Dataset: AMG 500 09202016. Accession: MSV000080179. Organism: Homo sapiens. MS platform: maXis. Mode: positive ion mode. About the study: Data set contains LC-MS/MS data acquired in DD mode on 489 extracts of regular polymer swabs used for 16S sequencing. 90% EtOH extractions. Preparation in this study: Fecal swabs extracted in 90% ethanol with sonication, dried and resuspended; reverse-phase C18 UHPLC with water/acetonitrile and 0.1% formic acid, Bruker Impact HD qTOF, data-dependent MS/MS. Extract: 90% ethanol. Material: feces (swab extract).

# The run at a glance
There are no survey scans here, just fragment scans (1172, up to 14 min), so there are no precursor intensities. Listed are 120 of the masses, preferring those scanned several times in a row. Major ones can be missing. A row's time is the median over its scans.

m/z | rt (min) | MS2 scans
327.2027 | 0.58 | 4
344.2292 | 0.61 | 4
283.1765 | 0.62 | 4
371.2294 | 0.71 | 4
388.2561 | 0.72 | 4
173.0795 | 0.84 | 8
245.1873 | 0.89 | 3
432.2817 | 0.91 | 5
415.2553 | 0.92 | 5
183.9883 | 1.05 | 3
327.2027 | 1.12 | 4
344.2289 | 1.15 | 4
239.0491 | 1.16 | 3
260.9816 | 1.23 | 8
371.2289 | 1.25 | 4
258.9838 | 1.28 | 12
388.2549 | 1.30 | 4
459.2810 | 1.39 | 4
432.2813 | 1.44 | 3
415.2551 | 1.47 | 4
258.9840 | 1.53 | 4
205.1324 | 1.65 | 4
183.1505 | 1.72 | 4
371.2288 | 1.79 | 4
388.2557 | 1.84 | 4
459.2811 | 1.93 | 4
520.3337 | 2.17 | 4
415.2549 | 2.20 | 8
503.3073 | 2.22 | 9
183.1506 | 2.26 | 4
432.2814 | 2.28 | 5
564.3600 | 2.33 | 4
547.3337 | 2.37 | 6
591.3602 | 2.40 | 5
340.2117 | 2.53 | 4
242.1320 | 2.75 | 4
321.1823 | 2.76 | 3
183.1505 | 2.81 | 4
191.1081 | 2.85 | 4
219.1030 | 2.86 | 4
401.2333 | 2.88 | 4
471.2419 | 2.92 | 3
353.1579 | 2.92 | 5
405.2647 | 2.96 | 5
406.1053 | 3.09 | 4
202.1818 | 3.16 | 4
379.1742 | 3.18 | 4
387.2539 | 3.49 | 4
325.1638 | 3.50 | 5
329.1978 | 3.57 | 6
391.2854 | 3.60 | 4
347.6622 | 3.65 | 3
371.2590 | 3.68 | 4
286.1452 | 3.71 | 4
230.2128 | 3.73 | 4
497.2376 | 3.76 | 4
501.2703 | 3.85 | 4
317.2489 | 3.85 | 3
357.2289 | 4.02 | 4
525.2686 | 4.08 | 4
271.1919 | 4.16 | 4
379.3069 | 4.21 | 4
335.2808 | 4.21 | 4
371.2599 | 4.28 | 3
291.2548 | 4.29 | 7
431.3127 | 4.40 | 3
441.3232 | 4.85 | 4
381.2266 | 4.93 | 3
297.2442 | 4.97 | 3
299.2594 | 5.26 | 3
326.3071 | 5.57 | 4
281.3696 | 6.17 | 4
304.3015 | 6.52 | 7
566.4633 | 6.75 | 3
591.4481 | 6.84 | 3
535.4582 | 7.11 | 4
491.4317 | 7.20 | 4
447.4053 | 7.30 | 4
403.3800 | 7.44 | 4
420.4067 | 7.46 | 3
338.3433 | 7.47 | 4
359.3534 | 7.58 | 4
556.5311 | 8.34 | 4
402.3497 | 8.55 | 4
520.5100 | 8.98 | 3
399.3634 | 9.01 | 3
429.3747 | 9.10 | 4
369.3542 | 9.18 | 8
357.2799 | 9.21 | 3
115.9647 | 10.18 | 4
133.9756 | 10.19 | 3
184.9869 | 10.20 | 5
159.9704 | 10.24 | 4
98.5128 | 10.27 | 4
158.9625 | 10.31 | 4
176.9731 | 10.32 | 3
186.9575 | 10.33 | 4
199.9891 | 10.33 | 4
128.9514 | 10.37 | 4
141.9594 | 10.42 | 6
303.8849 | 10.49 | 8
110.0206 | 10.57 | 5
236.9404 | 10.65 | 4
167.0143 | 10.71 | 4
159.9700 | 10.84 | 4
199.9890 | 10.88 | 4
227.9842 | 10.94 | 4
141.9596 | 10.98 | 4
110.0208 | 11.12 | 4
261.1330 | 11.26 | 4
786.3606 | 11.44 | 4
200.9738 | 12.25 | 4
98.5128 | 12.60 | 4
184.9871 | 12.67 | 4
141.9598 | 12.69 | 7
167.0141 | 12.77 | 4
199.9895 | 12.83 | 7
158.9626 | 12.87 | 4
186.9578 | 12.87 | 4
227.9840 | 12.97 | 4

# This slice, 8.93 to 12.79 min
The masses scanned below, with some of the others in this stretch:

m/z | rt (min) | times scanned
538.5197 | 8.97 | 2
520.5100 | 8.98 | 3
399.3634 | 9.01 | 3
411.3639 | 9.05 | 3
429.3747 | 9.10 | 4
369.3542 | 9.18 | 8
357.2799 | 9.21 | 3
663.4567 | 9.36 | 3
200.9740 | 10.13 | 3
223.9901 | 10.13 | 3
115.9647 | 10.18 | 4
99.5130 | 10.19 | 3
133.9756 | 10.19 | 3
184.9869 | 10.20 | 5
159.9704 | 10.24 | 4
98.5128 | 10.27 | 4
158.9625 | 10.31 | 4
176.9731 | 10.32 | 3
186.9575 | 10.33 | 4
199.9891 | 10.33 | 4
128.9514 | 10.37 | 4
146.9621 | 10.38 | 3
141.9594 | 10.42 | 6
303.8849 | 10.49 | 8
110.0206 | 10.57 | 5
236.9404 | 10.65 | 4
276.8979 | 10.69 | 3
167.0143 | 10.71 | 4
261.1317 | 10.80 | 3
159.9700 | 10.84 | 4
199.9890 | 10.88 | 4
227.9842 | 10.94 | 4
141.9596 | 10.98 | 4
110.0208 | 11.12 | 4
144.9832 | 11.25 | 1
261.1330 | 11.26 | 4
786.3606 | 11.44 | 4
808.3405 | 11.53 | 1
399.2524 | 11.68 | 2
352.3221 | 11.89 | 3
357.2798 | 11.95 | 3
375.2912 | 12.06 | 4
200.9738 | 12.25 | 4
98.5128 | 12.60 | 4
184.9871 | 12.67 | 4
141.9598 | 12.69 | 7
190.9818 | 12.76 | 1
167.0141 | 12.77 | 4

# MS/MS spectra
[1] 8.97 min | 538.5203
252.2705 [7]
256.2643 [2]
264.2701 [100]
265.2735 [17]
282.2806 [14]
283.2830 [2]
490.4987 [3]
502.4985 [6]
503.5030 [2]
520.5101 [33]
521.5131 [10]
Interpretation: Level 3: Cer 18:1;O2/16:0 | C34H67NO3 | [M+H]+.
Annotated peaks:
- 252.2705 = C17H34N+
- 264.2701 = C18H34N+
- 282.2806 = C18H36NO+
- 502.4985 = C34H64NO+ (loss of 2 H2O)
- 520.5101 = C34H66NO2+ (loss of H2O)

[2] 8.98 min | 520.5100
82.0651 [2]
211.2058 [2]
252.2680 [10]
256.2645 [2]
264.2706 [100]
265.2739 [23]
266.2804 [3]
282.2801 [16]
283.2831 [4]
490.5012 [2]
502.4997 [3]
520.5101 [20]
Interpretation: Comes out with scan 1, and the two masses fit one molecule, C34H67NO3, as [M+H]+ there and [M+H-H2O]+ here. That would make the ion C34H66NO2+.
Annotated peaks:
- 252.2680 = C17H34N+
- 264.2706 = C18H34N+
- 282.2801 = C18H36NO+
- 520.5101 = C34H66NO2+ precursor

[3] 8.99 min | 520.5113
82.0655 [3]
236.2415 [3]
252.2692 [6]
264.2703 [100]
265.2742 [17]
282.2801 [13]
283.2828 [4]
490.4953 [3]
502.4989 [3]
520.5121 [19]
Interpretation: Comes out with scan 1, and together they fit one molecule, C34H67NO3, as [M+H]+ there and [M+H-H2O]+ here. So this ion is probably C34H66NO2+.
Annotated peaks:
- 252.2692 = C17H34N+
- 264.2703 = C18H34N+
- 282.2801 = C18H36NO+
- 520.5121 = C34H66NO2+ precursor

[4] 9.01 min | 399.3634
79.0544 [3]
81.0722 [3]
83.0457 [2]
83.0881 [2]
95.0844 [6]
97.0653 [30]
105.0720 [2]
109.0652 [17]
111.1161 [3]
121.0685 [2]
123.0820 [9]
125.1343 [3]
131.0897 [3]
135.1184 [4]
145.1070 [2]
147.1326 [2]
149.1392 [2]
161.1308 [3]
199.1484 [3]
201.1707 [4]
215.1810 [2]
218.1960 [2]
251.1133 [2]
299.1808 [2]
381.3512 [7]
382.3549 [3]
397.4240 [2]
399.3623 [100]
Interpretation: Ion formula C28H47O+; adduct and structure open. (p = 0.99). Likely class: Steroids and steroid derivatives.
Possible structures for C28H46O [M+H]+ (probability):
- CCC(C)CCCC(C)C1CCC2C3CCC4=CC(=O)CCC4(C)C3CCC12C: 19%
- campest-4-en-3-one, CC(C)C(C)CCC(C)C1CCC2C3CCC4=CC(=O)CCC4(C)C3CCC12C: 16%
- CC(C)CCCC(C)C1CCC2C3C(C)CC4=CC(=O)CCC4(C)C3CCC12C: 7%
- CCC(CCCC1CCC2C3CCC4=CC(=O)CCC4(C)C3CCC12C)C(C)C: 6%
- CCC(CCCC(C)C)C1CCC2C3CCC4=CC(=O)CCC4(C)C3CCC12C: 4%
- other: 48%
Annotated peaks:
- 79.0544 = C6H7+
- 97.0653 = C6H9O+
- 109.0652 = C7H9O+
- 111.1161 = C8H15+
- 123.0820 = C8H11O+
- 135.1184 = C10H15+
- 199.1484 = C15H19+
- 215.1810 = C16H23+
- 381.3512 = C28H45+ (loss of H2O)
- 399.3623 = C28H47O+ precursor

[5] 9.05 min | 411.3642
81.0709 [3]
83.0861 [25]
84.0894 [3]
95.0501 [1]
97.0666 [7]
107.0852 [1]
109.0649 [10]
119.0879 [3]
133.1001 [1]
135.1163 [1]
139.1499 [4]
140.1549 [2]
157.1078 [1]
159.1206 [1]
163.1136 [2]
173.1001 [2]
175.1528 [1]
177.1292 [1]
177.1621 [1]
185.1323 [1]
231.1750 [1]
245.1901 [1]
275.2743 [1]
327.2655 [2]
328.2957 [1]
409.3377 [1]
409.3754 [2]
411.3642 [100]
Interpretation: Likely formula C29H46O ([M+H]+, ion C29H47O+). (p = 0.93).
Possible structures for C29H46O [M+H]+ (probability):
- Stigmasta-4,22-dien-3-one, CCC(C=CC(C)C1CCC2C3CCC4=CC(=O)CCC4(C)C3CCC12C)C(C)C: 49%
- C=C(C)C(C)(C)CCC(C)C1CCC2C3CCC4=CC(=O)CCC4(C)C3CCC12C: 4%
- CCC(=CCC(C)C)C(C)C1CCC2C3CCC4=CC(=O)CCC4(C)C3CCC12C: 4%
- other: 43%
Annotated peaks:
- 81.0709 = C6H9+
- 83.0861 = C6H11+
- 95.0501 = C6H7O+
- 107.0852 = C8H11+
- 109.0649 = C7H9O+
- 135.1163 = C10H15+
- 139.1499 = C10H19+
- 163.1136 = C11H15O+
- 177.1292 = C12H17O+
- 185.1323 = C14H17+
- 231.1750 = C16H23O+
- 411.3642 = C29H47O+ precursor

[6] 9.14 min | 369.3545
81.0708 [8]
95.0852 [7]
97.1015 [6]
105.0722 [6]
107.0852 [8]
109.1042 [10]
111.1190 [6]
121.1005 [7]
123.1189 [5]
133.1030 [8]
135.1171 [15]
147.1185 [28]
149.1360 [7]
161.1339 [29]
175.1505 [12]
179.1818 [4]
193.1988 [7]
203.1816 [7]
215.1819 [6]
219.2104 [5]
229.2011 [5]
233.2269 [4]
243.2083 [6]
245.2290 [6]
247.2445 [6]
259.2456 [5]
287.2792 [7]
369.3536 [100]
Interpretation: Ion formula C27H45+; adduct and structure open. (p = 1.00).
Annotated peaks:
- 81.0708 = C6H9+
- 95.0852 = C7H11+
- 97.1015 = C7H13+
- 107.0852 = C8H11+
- 121.1005 = C9H13+
- 133.1030 = C10H13+
- 135.1171 = C10H15+
- 147.1185 = C11H15+
- 161.1339 = C12H17+
- 203.1816 = C15H23+
- 215.1819 = C16H23+
- 219.2104 = C16H27+
- 233.2269 = C17H29+
- 245.2290 = C18H29+
- 247.2445 = C18H31+
- 369.3536 = C27H45+ precursor

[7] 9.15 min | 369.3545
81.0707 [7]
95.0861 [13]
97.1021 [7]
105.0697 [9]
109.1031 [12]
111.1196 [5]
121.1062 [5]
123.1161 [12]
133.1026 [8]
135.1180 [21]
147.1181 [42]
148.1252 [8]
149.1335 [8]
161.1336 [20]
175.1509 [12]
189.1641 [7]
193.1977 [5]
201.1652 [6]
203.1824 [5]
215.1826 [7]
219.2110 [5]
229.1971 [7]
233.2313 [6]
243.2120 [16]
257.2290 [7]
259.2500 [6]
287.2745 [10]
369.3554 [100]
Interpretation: Ion formula C27H45+; adduct and structure open. (p = 1.00).
Annotated peaks:
- 81.0707 = C6H9+
- 95.0861 = C7H11+
- 97.1021 = C7H13+
- 105.0697 = C8H9+
- 123.1161 = C9H15+
- 133.1026 = C10H13+
- 135.1180 = C10H15+
- 147.1181 = C11H15+
- 148.1252 = C11H16+•
- 149.1335 = C11H17+
- 161.1336 = C12H17+
- 189.1641 = C14H21+
- 201.1652 = C15H21+
- 219.2110 = C16H27+
- 229.1971 = C17H25+
- 243.2120 = C18H27+
- 257.2290 = C19H29+
- 287.2745 = C21H35+ (loss of C6H10)
- 369.3554 = C27H45+ precursor

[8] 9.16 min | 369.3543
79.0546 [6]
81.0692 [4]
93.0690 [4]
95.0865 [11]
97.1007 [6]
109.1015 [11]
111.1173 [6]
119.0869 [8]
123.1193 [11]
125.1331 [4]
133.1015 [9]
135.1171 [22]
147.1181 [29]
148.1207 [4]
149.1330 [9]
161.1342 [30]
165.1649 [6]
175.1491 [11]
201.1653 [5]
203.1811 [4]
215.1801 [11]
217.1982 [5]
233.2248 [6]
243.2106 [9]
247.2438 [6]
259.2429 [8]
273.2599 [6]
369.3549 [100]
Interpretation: Ion formula C27H45+; adduct and structure open. (p = 1.00).
Annotated peaks:
- 79.0546 = C6H7+
- 81.0692 = C6H9+
- 93.0690 = C7H9+
- 95.0865 = C7H11+
- 97.1007 = C7H13+
- 109.1015 = C8H13+
- 111.1173 = C8H15+
- 119.0869 = C9H11+
- 125.1331 = C9H17+
- 133.1015 = C10H13+
- 135.1171 = C10H15+
- 147.1181 = C11H15+
- 149.1330 = C11H17+
- 161.1342 = C12H17+
- 165.1649 = C12H21+
- 175.1491 = C13H19+
- 201.1653 = C15H21+
- 203.1811 = C15H23+
- 215.1801 = C16H23+
- 243.2106 = C18H27+
- 247.2438 = C18H31+
- 259.2429 = C19H31+
- 273.2599 = C20H33+ (loss of C7H12)
- 369.3549 = C27H45+ precursor

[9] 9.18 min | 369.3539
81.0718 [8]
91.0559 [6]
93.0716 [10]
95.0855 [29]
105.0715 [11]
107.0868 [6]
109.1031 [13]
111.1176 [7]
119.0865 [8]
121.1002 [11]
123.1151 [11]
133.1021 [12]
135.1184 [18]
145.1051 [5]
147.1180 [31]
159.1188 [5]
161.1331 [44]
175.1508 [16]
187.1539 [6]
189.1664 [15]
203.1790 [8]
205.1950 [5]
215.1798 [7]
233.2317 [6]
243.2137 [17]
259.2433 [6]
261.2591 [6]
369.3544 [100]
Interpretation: Ion formula C27H45+; adduct and structure open. (p = 1.00).
Annotated peaks:
- 95.0855 = C7H11+
- 105.0715 = C8H9+
- 107.0868 = C8H11+
- 111.1176 = C8H15+
- 119.0865 = C9H11+
- 133.1021 = C10H13+
- 135.1184 = C10H15+
- 147.1180 = C11H15+
- 159.1188 = C12H15+
- 161.1331 = C12H17+
- 203.1790 = C15H23+
- 205.1950 = C15H25+
- 215.1798 = C16H23+
- 259.2433 = C19H31+
- 261.2591 = C19H33+
- 369.3544 = C27H45+ precursor

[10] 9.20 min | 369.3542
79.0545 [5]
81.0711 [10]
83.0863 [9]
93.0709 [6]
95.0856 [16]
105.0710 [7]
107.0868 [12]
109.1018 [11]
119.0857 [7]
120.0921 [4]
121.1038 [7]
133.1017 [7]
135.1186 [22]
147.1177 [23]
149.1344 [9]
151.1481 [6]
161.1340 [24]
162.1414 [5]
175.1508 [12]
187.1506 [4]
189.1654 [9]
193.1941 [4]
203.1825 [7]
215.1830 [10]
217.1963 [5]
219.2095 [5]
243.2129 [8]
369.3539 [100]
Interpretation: Ion formula C27H45+; adduct and structure open. (p = 1.00).
Annotated peaks:
- 79.0545 = C6H7+
- 81.0711 = C6H9+
- 83.0863 = C6H11+
- 93.0709 = C7H9+
- 95.0856 = C7H11+
- 105.0710 = C8H9+
- 107.0868 = C8H11+
- 109.1018 = C8H13+
- 119.0857 = C9H11+
- 133.1017 = C10H13+
- 135.1186 = C10H15+
- 147.1177 = C11H15+
- 149.1344 = C11H17+
- 151.1481 = C11H19+
- 161.1340 = C12H17+
- 162.1414 = C12H18+•
- 189.1654 = C14H21+
- 217.1963 = C16H25+
- 243.2129 = C18H27+
- 369.3539 = C27H45+ precursor

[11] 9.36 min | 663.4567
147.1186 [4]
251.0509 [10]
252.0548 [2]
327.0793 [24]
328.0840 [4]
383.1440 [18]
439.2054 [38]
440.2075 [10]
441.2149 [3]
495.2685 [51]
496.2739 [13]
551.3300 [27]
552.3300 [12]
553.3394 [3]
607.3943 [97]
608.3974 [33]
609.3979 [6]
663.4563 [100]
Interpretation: C42H63O4P, seen as [M+H]+. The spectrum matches Tris(2,4-di-tert-butylphenyl)phosphate, CC(C)(C)c1ccc(OP(=O)(Oc2ccc(C(C)(C)C)cc2C(C)(C)C)Oc2ccc(C(C)(C)C)cc2C(C)(C)C)c(C(C)(C)C)c1 (MSI level 2). Stereochemistry is not determined.
Annotated peaks:
- 383.1440 = C22H24O4P+
- 439.2054 = C26H32O4P+
- 495.2685 = C30H40O4P+
- 551.3300 = C34H48O4P+
- 607.3943 = C38H56O4P+ (loss of C4H8)
- 663.4563 = C42H64O4P+ precursor

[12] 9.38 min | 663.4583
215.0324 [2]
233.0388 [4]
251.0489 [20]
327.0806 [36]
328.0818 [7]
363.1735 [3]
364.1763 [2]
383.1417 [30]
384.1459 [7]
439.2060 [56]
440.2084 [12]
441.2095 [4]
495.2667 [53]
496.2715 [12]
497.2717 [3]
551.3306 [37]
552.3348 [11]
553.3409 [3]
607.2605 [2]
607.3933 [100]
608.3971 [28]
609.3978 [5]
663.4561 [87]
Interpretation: C42H63O4P, seen as [M+H]+. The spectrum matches Tris(2,4-di-tert-butylphenyl)phosphate, CC(C)(C)c1ccc(OP(=O)(Oc2ccc(C(C)(C)C)cc2C(C)(C)C)Oc2ccc(C(C)(C)C)cc2C(C)(C)C)c(C(C)(C)C)c1 (MSI level 2).
Annotated peaks:
- 383.1417 = C22H24O4P+
- 439.2060 = C26H32O4P+
- 495.2667 = C30H40O4P+
- 551.3306 = C34H48O4P+
- 607.3933 = C38H56O4P+ (loss of C4H8)
- 663.4561 = C42H64O4P+ precursor

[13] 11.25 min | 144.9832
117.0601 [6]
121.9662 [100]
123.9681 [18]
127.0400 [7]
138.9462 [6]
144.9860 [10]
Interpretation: Best ion formula, uncertain: C5H2N2NaS+. Much of the strong signal is not assigned to this ion.

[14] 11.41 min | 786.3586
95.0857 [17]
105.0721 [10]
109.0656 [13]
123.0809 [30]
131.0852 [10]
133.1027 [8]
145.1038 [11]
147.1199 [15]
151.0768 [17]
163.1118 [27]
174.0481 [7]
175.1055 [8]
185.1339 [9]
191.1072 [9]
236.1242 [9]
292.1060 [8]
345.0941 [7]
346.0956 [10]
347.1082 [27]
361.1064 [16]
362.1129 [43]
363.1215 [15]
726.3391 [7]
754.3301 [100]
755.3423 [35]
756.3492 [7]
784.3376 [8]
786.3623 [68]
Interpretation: Ion formula C43H52N3O11+; adduct and structure open. (p = 1.00).
Annotated peaks:
- 95.0857 = C7H11+
- 109.0656 = C7H9O+
- 123.0809 = C8H11O+
- 131.0852 = C10H11+
- 133.1027 = C10H13+
- 151.0768 = C9H11O2+
- 163.1118 = C11H15O+
- 185.1339 = C14H17+
- 191.1072 = C12H15O2+
- 236.1242 = C8H18N3O5+
- 346.0956 = C17H16NO7+
- 726.3391 = C41H48N3O9+ (loss of C2H4O2)
- 755.3423 = C42H49N3O10+•
- 756.3492 = C42H50N3O10+ (loss of CH2O)
- 786.3623 = C43H52N3O11+ precursor

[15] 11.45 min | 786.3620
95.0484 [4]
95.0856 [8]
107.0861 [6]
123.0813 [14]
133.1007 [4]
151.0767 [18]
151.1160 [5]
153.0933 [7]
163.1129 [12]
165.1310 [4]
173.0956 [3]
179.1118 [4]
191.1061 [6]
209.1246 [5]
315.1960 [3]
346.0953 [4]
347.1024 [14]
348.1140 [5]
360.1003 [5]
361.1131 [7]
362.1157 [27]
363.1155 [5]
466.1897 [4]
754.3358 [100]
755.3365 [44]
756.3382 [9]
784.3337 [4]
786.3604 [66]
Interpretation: [M+H]+ of C43H51N3O11: Rifaximin, COC1C=COC2(C)Oc3c(C)c(O)c4c(O)c(c5c(nc6cc(C)ccn65)c4c3C2=O)NC(=O)C(C)=CC=CC(C)C(O)C(C)C(O)C(C)C(OC(C)=O)C1C, or an isomer much like it. (p = 0.92).
Possible structures for C43H51N3O11 [M+H]+ (probability):
- Rifaximin, COC1C=COC2(C)Oc3c(C)c(O)c4c(O)c(c5c(nc6cc(C)ccn65)c4c3C2=O)NC(=O)C(C)=CC=CC(C)C(O)C(C)C(O)C(C)C(OC(C)=O)C1C: 34%
- COC1C=COC2(C)Oc3c(C)c(O)c4c(c3C2=O)C(N)=C(Nc2ccccc2)C(=NC(=O)C(C)=CC=CC(C)C(O)C(C)C(O)C(C)C(OC(C)=O)C1C)C4=O: 13%
- CCc1ccn2c(c1)nc1c3c4c5cc(O)c3c(O)c(c12)NC(=O)C(C)=CC=CC(C)C(O)C(C)C(O)C(C)C(OC(C)=O)C(C)C(OC)C=COC(C)(O5)C4=O: 5%
- other: 48%
Annotated peaks:
- 95.0856 = C7H11+
- 107.0861 = C8H11+
- 123.0813 = C8H11O+
- 151.0767 = C9H11O2+
- 163.1129 = C11H15O+
- 346.0953 = C17H16NO7+
- 347.1024 = C20H15N2O4+
- 348.1140 = C23H14N3O+
- 360.1003 = C20H14N3O4+
- 361.1131 = C15H21O10+
- 362.1157 = C20H16N3O4+
- 363.1155 = C24H15N2O2+
- 466.1897 = C26H28NO7+
- 754.3358 = C42H48N3O10+ (loss of CH4O)
- 786.3604 = C43H52N3O11+ precursor

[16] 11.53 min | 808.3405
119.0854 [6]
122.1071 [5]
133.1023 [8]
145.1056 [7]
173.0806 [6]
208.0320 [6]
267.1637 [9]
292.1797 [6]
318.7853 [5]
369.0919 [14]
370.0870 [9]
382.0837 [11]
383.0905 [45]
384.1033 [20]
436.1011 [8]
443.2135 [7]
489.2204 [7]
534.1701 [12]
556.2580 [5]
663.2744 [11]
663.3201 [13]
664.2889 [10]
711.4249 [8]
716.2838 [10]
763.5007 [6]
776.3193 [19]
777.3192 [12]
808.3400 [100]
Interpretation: Tentatively Rifaximin, COC1C=COC2(C)Oc3c(C)c(O)c4c(O)c(c5c(nc6cc(C)ccn65)c4c3C2=O)NC(=O)C(C)=CC=CC(C)C(O)C(C)C(O)C(C)C(OC(C)=O)C1C (C43H51N3O11, [M+Na]+). (p = 0.56).
Possible structures for C43H51N3O11 [M+Na]+ (probability):
- Rifaximin, COC1C=COC2(C)Oc3c(C)c(O)c4c(O)c(c5c(nc6cc(C)ccn65)c4c3C2=O)NC(=O)C(C)=CC=CC(C)C(O)C(C)C(O)C(C)C(OC(C)=O)C1C: 56%
- COC(=O)C1C(C)C(OC)C=COC2(C)Oc3c(C)c(O)c4c(O)c(c5c(nc6cc(C)ccn65)c4c3C2=O)NC(=O)C(C)=CC=CC(C)C(O)C(C)C(O)C1C: 4%
- COC1C=COC2(C)Oc3c(C)c(O)c4c(O)c(c5c(nc6cc(C)ccn65)c4c3C2=O)NC(=O)C(C)=CC=CC(C)C(O)C(C)C(O)C2CC2(OC(C)O)C1C: 3%
- COC1C=COC2(C)Oc3c(C)c(O)c4c(O)c(c5c(nc6ccc(C)cn65)c4c3C2=O)NC(=O)C(C)=CC=CC(C)C(O)C(C)C(O)C(C)C(OC(C)=O)C1C: 3%
- CC(=O)OC1C(C)C(CO)C=COC2(C)Oc3c(C)c(O)c4c(O)c(c5c(nc6cc(C)ccn65)c4c3C2=O)NC(=O)C(C)=CC=CC(C)C(O)C(C)C(O)C1C: 3%
- other: 31%
Annotated peaks:
- 119.0854 = C9H11+
- 133.1023 = C10H13+
- 173.0806 = C8H13O4+
- 267.1637 = C18H21NO+•
- 292.1797 = C17H23N3Na+
- 776.3193 = C42H47N3NaO10+ (loss of CH4O)
- 808.3400 = C43H51N3NaO11+ precursor

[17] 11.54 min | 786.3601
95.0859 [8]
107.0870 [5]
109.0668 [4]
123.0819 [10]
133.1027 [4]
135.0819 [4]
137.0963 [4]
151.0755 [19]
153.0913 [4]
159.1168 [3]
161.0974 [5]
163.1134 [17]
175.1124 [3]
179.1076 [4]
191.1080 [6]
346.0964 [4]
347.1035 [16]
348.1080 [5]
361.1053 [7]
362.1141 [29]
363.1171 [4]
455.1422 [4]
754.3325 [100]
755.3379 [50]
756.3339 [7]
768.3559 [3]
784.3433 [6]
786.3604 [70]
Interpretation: C43H51N3O11, [M+H]+: Rifaximin or an isomer (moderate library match). O=C1Nc2c(O)c3c(O)c(C)c4c(c3c3nc5cc(C)ccn5c23)C(=O)C(C)(OC=CC(OC)C(C)C(OC(C)=O)C(C)C(O)C(C)C(O)C(C)C=CC=C1C)O4.
Annotated peaks:
- 95.0859 = C7H11+
- 107.0870 = C8H11+
- 123.0819 = C8H11O+
- 135.0819 = C9H11O+
- 137.0963 = C9H13O+
- 151.0755 = C9H11O2+
- 153.0913 = C9H13O2+
- 159.1168 = C12H15+
- 161.0974 = C11H13O+
- 163.1134 = C11H15O+
- 175.1124 = C12H15O+
- 179.1076 = C11H15O2+
- 191.1080 = C12H15O2+
- 347.1035 = C20H15N2O4+
- 362.1141 = C20H16N3O4+
- 754.3325 = C42H48N3O10+ (loss of CH4O)
- 768.3559 = C43H50N3O10+ (loss of H2O)
- 786.3604 = C43H52N3O11+ precursor

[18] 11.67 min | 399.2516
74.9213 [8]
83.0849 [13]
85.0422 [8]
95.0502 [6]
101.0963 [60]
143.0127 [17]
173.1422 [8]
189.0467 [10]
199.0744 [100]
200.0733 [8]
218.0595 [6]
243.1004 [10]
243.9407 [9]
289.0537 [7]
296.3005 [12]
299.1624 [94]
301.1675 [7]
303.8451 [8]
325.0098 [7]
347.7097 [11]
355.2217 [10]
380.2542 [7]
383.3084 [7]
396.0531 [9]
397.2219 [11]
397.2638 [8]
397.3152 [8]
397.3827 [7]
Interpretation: [M+H]+ of C18H39O7P; probably Tri(butoxyethyl)phosphate, CCCCOCCOP(=O)(OCCOCCCC)OCCOCCCC or a near isomer. (p = 0.87). Likely class: Organic phosphoric acids and derivatives.
Possible structures for C18H39O7P [M+H]+ (probability):
- Tri(butoxyethyl)phosphate, CCCCOCCOP(=O)(OCCOCCCC)OCCOCCCC: 44%
- other: 56%
Annotated peaks:
- 83.0849 = C6H11+
- 95.0502 = C6H7O+
- 101.0963 = C6H13O+
- 199.0744 = C6H16O5P+
- 243.1004 = C8H20O6P+
- 299.1624 = C12H28O6P+

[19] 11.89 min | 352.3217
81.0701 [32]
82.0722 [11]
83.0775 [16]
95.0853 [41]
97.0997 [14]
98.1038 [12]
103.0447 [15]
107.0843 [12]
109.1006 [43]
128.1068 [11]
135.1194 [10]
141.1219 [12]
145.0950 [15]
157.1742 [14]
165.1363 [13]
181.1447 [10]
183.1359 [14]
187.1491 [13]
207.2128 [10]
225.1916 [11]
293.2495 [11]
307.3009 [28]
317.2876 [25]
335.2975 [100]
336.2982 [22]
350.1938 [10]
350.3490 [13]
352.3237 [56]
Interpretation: Ion formula C22H42NO2+; adduct and structure open. (p = 0.93).
Annotated peaks:
- 81.0701 = C6H9+
- 95.0853 = C7H11+
- 109.1006 = C8H13+
- 128.1068 = C7H14NO+
- 187.1491 = C14H19+
- 207.2128 = C15H27+
- 293.2495 = C19H33O2+ (loss of C3H9N)
- 307.3009 = C21H39O+ (loss of CH3NO)
- 317.2876 = C22H37O+ (loss of H2O + NH3)
- 335.2975 = C22H39O2+ (loss of NH3)
- 352.3237 = C22H42NO2+ precursor

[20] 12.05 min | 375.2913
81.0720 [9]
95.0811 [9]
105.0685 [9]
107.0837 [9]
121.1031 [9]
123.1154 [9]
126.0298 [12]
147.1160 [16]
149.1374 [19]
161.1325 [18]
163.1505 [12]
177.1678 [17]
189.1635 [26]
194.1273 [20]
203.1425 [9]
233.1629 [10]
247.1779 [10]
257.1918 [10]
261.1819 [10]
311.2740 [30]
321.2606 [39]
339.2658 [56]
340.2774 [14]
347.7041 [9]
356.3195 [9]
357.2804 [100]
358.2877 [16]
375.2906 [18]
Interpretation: Ion formula C24H39O3+; adduct and structure open. (p = 0.99). Likely class: Steroids and steroid derivatives.
Annotated peaks:
- 161.1325 = C12H17+
- 189.1635 = C14H21+
- 203.1425 = C14H19O+
- 257.1918 = C18H25O+
- 311.2740 = C23H35+ (loss of CH2O2 + H2O)
- 321.2606 = C24H33+ (loss of 3 H2O)
- 340.2774 = C24H36O+•
- 357.2804 = C24H37O2+ (loss of H2O)
- 358.2877 = C24H38O2+•
- 375.2906 = C24H39O3+ precursor

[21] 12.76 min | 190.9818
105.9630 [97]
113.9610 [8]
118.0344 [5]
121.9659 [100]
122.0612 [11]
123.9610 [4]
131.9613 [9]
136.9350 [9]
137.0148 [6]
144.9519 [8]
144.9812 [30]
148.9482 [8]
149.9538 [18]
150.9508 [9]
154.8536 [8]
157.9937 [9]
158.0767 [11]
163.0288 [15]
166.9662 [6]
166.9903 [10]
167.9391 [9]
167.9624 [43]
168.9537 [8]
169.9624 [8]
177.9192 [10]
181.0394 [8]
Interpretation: Likely inorganic or metal-containing ion. (p = 0.80)

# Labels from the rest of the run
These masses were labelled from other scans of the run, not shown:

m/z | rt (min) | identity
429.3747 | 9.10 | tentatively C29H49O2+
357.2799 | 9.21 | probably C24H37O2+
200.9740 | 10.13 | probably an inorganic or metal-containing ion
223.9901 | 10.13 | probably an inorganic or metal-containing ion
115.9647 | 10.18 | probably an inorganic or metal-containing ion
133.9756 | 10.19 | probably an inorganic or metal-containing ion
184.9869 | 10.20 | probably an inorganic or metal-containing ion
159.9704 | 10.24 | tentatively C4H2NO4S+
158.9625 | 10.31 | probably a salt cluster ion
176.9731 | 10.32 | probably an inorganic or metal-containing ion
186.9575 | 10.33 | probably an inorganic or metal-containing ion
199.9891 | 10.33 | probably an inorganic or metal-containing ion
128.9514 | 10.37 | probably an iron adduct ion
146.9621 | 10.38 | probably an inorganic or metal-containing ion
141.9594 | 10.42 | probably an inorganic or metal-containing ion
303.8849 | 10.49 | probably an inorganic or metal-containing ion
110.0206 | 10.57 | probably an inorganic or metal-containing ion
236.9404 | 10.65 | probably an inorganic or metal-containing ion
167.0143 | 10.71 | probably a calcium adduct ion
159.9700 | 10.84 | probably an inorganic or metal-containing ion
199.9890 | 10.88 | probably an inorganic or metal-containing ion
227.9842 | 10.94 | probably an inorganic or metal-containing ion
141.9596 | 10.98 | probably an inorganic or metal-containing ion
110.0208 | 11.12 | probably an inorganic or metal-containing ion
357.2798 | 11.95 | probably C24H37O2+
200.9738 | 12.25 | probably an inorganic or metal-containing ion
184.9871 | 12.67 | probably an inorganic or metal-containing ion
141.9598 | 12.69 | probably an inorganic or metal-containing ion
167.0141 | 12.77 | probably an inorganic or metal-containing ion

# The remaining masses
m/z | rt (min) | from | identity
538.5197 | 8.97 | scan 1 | Cer 18:1;O2/16:0, C34H67NO3 [M+H]+
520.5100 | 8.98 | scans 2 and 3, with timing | probably [M+H-H2O]+ of the molecule that gives 538.5197 (Cer 18:1;O2/16:0)
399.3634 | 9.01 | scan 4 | C28H47O+
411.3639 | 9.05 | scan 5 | probably C29H46O [M+H]+
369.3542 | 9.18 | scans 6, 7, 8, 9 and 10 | C27H45+
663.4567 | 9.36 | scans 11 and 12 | putatively Tris(2,4-di-tert-butylphenyl)phosphate, C42H63O4P [M+H]+, usually a lab contaminant
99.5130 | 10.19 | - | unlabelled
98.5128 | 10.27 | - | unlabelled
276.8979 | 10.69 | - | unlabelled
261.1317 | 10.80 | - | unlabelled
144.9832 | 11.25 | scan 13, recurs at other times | tentatively C5H2N2NaS+ (the spectrum may be mixed) (perhaps background, or a peak's tail)
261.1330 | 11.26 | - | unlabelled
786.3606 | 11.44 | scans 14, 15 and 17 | Rifaximin or an isomer, C43H51N3O11 [M+H]+
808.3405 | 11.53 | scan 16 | tentatively Rifaximin, C43H51N3O11 [M+Na]+
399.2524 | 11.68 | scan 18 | likely Tri(butoxyethyl)phosphate or an isomer, C18H39O7P [M+H]+, usually a lab contaminant
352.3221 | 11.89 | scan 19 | C22H42NO2+
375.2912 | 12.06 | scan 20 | C24H39O3+
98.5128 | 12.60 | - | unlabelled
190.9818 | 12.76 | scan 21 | probably an inorganic or metal-containing ion

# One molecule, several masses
- At 8.97 min, 2 masses probably come from one molecule, Cer 18:1;O2/16:0 (C34H67NO3): 538.5197 [M+H]+ and 520.5100 [M+H-H2O]+.